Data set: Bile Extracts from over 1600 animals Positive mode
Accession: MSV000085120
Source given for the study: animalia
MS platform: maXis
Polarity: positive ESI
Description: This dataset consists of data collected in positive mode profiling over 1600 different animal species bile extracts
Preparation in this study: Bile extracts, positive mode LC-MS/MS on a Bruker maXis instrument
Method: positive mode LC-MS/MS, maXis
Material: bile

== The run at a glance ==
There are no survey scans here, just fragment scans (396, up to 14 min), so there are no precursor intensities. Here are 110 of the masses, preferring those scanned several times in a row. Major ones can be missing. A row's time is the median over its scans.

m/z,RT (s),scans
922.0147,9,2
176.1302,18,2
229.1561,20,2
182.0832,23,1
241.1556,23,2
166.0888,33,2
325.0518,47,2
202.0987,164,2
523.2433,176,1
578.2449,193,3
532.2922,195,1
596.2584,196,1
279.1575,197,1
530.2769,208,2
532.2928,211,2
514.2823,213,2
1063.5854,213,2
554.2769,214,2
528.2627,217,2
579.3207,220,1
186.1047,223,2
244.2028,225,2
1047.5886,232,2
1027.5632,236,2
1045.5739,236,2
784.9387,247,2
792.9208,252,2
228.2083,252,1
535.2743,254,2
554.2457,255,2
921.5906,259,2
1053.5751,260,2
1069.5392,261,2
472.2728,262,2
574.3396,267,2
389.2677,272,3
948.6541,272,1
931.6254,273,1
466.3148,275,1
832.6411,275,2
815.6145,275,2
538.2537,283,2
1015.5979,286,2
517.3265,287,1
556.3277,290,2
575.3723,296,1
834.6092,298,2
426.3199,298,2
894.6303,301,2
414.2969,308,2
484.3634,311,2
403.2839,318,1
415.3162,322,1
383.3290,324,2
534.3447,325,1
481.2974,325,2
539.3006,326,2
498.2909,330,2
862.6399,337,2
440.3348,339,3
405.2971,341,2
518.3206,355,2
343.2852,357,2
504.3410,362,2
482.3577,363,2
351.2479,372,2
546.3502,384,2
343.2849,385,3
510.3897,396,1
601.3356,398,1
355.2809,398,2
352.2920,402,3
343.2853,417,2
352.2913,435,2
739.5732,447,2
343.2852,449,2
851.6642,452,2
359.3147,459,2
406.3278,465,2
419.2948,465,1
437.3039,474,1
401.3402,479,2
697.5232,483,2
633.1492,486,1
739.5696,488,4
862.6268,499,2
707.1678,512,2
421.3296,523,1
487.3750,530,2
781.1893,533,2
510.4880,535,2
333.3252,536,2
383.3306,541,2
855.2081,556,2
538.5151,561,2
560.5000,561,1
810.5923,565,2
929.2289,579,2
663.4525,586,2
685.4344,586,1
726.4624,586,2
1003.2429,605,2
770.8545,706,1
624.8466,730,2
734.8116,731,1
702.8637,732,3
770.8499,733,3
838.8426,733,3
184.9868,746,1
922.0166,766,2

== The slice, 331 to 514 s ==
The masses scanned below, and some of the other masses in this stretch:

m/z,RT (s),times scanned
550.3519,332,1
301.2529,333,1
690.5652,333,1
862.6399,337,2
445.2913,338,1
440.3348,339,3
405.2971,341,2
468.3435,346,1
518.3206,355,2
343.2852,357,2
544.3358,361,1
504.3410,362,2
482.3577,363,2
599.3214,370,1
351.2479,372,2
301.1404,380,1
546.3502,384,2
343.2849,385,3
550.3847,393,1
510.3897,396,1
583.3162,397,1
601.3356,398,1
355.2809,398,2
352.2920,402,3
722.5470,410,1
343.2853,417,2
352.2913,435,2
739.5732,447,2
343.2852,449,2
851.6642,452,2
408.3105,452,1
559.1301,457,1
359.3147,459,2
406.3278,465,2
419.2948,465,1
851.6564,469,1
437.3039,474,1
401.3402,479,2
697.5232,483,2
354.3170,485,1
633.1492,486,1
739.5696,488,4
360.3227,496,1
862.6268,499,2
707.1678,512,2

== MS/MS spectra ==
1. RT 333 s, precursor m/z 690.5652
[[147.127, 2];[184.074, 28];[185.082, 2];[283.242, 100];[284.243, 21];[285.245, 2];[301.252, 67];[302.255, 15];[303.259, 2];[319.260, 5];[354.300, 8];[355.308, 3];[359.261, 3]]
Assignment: Best ion formula, uncertain: C42H76NO6+. Estimated probability 0.55.

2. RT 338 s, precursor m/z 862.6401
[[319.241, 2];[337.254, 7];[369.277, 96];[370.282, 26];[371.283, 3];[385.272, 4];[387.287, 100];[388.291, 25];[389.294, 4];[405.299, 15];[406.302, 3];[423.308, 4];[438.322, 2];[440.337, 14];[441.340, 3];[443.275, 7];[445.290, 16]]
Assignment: Composition C50H88NO10+; not identified further. This ion alone may not settle the call. Estimated probability 0.92.

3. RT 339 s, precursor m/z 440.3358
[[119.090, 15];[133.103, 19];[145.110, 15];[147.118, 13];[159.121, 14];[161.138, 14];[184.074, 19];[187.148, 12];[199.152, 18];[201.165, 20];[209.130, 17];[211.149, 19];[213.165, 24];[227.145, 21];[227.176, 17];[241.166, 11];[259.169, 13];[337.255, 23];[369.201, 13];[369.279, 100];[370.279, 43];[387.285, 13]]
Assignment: [M+NH4]+ of C25H42O5; probably Cholic Acid, Methyl Ester, COC(=O)CCC(C)C1CCC2C3C(O)CC4CC(O)CCC4(C)C3CC(O)C12C or a near isomer. Estimated probability 0.81. Likely class: Steroids and steroid derivatives.
Candidates for C25H42O5 [M+NH4]+, with the chance of each:
8% Cholic Acid, Methyl Ester, COC(=O)CCC(C)C1CCC2C3C(O)CC4CC(O)CCC4(C)C3CC(O)C12C
6% COC(=O)CCC(C)C1CC(O)C2C3C(O)CC4CC(O)CCC4(C)C3CCC12C
86% not listed

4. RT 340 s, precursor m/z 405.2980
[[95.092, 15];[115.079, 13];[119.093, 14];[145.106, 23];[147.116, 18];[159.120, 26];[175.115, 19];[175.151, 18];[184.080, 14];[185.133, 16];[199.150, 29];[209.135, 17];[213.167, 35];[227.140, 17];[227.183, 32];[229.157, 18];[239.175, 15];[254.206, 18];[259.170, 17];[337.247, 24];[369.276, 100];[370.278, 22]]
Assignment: Appears at about the same time as scan 3, and the two masses fit one molecule, C25H42O5, as [M+NH4]+ there and [M+H-H2O]+ here. That would make the ion C25H41O4+.

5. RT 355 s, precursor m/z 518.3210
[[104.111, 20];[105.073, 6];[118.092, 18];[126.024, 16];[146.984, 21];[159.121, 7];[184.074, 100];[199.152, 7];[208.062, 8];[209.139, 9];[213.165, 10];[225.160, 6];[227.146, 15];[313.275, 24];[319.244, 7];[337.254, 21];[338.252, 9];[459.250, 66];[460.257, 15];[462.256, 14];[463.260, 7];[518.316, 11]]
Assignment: Precursor loses C3H9N to 459.250. Best ion formula, uncertain: C24H50NNaO7P+. Estimated probability 0.89. Likely class: Glycerophospholipids.

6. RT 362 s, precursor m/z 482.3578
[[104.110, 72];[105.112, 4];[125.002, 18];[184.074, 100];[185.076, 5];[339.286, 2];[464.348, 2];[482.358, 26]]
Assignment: Likely the lipid LPC O-16:0 (C24H52NO6P, [M+H]+). Estimated probability 0.74.

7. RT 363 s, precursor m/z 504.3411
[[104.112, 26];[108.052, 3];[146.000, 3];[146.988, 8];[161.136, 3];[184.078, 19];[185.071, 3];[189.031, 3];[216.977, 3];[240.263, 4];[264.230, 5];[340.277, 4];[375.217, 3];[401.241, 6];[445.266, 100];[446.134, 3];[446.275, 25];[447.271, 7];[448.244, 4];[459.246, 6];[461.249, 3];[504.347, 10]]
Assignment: Appears at about the same time as scan 6, and together they fit one molecule, C24H52NO6P, as [M+H]+ there and [M+Na]+ here. So this ion is probably C24H52NNaO6P+.

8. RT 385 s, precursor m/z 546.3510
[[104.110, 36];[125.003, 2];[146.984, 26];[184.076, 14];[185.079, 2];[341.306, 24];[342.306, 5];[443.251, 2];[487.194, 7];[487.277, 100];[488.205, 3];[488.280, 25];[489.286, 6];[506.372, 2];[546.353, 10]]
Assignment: Precursor loses C3H9N to 487.277. A weak lead: LPC 18:0, C26H54NO7P, [M+Na]+. Estimated probability 0.53.

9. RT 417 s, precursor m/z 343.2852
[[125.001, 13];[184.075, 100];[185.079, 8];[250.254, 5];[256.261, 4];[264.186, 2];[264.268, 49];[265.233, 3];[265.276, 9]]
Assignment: Formula candidates: C21H35N4+, score 0.21.

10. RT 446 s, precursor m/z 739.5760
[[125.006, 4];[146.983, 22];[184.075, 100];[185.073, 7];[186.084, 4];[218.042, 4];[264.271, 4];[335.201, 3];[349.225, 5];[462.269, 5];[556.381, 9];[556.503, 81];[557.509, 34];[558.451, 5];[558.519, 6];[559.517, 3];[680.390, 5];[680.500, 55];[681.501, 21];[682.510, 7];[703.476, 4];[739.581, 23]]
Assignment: Assigned ions: 680.500 C37H72NNaO6P+, 264.271 C18H34N+, 146.983 C2H5NaO4P+. Composition C40H81N2NaO6P+; not identified further. Estimated probability 0.94.

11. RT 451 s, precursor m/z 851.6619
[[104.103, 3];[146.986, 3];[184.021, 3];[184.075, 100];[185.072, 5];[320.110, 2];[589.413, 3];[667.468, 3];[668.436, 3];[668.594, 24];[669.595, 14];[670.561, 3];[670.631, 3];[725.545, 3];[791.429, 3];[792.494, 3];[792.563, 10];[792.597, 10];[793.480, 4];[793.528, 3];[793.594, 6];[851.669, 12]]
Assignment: Best ion formula, uncertain: C49H92N2O7P+. Estimated probability 0.80.

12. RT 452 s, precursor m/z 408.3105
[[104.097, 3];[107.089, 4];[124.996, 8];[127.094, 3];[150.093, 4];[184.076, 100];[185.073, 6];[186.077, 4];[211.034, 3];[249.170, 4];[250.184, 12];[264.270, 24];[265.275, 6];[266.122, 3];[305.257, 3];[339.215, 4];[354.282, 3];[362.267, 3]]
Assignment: Formula candidates: C24H42NO4+, score 0.56. Assuming C24H42NO4+: peaks explained: 264.270 C18H34N+, 184.076 C12H10NO+, 150.093 C9H12NO+.

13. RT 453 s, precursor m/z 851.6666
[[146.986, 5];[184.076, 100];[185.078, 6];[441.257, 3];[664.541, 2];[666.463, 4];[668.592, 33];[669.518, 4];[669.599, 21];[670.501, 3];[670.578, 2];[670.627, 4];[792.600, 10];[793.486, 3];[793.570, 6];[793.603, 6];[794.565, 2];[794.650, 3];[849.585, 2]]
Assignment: Precursor loses C3H9N to 792.600. Best ion formula, uncertain: C49H92N2O7P+. This scan alone may not settle the call. Estimated probability 0.78.

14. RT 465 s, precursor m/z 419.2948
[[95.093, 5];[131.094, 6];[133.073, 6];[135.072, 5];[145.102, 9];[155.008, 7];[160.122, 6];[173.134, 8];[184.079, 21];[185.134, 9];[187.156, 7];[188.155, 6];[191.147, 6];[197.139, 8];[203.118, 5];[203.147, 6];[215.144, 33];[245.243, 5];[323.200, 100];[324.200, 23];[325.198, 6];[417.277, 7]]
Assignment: By mass alone: 173.134 C13H17+, 145.102 C11H13+.

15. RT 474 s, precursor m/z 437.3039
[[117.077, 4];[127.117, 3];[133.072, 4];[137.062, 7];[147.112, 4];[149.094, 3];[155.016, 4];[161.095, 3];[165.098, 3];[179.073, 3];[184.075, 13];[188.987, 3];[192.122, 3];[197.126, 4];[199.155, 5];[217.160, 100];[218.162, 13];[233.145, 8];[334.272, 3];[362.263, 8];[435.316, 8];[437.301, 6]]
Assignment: Best ion formula, uncertain: C27H42NaO3+. This ion alone may not settle the call. Estimated probability 0.55.

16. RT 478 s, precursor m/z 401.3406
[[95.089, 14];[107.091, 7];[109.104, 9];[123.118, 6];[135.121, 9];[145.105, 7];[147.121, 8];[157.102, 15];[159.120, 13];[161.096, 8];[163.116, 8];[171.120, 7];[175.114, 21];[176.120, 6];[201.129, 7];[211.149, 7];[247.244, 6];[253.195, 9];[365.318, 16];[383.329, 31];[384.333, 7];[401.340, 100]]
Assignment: Assigned ions: 247.244 C18H31+, 211.149 C16H19+, 201.129 C14H17O+, 161.096 C11H13O+, 157.102 C12H13+, 123.118 C9H15+. Composition C27H45O2+; not identified further.

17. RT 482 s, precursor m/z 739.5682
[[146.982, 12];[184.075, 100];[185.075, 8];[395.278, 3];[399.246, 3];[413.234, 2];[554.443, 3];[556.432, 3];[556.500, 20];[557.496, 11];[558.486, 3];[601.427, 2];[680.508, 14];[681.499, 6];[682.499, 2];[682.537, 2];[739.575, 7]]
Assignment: Best ion formula, uncertain: C40H81N2NaO6P+. This scan alone may not settle the call. Estimated probability 0.61.

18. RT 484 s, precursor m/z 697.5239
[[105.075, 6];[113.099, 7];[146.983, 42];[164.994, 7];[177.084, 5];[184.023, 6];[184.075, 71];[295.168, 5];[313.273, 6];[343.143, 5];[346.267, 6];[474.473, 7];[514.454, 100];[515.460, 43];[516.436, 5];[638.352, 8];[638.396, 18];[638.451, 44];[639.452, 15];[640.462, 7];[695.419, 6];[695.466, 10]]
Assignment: C37H75N2NaO6P+; most likely C37H75N2O6P as [M+Na]+. No structure assigned. Estimated probability 0.94.

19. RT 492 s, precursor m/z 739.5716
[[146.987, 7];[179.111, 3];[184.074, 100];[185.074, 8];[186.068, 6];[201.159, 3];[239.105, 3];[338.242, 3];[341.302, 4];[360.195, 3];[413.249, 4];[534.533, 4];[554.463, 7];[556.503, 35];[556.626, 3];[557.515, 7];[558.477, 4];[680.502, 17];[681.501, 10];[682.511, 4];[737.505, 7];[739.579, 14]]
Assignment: Precursor loses C3H9N to 680.502. Assigned product ions: 681.501 C36H71N2NaO6P+, 680.502 C37H72NNaO6P+. Best ion formula, uncertain: C40H81N2NaO6P+. Estimated probability 0.66.

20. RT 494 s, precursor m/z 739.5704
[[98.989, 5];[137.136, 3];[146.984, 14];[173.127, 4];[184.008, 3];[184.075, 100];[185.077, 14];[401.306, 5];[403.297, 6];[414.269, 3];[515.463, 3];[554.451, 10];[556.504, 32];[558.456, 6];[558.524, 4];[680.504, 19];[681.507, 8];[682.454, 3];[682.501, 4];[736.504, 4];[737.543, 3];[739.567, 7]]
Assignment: Precursor loses C3H9N to 680.504. A weak lead: SM 37:3;O3, C42H81N2O7P, [M+H-H2O]+. Estimated probability 0.59.

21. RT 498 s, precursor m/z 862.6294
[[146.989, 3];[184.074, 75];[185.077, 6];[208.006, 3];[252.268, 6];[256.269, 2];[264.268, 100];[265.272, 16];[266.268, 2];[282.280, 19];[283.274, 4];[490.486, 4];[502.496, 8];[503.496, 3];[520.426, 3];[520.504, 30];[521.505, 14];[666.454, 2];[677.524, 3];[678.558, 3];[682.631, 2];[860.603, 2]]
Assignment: Fragments are those of a phosphatidylcholine. Mass fits PC 42:6, C50H88NO8P, as [M+H]+.

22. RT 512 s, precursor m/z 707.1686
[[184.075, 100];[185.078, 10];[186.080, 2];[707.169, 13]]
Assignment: Reads as siloxane background ion. This scan alone may not settle the call. Estimated probability 0.93.

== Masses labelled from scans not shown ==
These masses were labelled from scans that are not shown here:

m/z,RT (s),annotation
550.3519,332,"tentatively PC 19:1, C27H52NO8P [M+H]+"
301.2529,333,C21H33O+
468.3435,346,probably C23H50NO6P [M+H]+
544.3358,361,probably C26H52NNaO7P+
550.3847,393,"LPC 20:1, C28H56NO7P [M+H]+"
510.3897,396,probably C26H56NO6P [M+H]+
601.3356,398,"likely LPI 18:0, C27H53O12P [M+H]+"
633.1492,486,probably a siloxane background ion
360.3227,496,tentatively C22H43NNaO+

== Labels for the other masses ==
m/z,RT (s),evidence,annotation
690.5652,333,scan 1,tentatively C42H76NO6+
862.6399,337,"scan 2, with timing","probably [2M+NH4]+ of the molecule that gives 440.3348 (likely Cholic Acid, Methyl Ester or an isomer)"
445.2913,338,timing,"probably [M+Na]+ of the molecule that gives 440.3348 (likely Cholic Acid, Methyl Ester or an isomer)"
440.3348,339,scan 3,"likely Cholic Acid, Methyl Ester or an isomer, C25H42O5 [M+NH4]+"
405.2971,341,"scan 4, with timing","probably [M+H-H2O]+ of the molecule that gives 440.3348 (likely Cholic Acid, Methyl Ester or an isomer)"
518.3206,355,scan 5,tentatively C24H50NNaO7P+
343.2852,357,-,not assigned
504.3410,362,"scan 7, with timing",probably [M+Na]+ of the molecule that gives 482.3577 (likely LPC O-16:0)
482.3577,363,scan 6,"likely LPC O-16:0, C24H52NO6P [M+H]+"
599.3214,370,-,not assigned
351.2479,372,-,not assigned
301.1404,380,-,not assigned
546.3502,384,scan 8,"tentatively LPC 18:0, C26H54NO7P [M+Na]+"
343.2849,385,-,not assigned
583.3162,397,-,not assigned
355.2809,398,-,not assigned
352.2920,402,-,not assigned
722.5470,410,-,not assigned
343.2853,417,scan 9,not assigned
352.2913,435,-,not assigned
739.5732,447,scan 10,C40H81N2NaO6P+
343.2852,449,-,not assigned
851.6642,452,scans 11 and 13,tentatively C49H92N2O7P+
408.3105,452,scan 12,not assigned
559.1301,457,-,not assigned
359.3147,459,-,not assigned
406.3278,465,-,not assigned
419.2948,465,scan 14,not assigned
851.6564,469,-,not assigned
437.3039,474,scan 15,tentatively C27H42NaO3+
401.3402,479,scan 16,probably C27H45O2+
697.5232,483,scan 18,probably C37H75N2O6P [M+Na]+
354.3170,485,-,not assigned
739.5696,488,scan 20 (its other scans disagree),"tentatively SM 37:3;O3, C42H81N2O7P [M+H-H2O]+"
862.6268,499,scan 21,"PC 42:6, C50H88NO8P [M+H]+"
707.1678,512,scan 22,probably a siloxane background ion

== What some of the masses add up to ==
- At 339 s, 4 masses probably come from one molecule, likely Cholic Acid, Methyl Ester or an isomer (C25H42O5): 440.3348 [M+NH4]+, 445.2913 [M+Na]+, 405.2971 [M+H-H2O]+ and 862.6399 [2M+NH4]+.
- At 363 s, 2 masses probably come from one molecule, likely LPC O-16:0 (C24H52NO6P): 482.3577 [M+H]+ and 504.3410 [M+Na]+.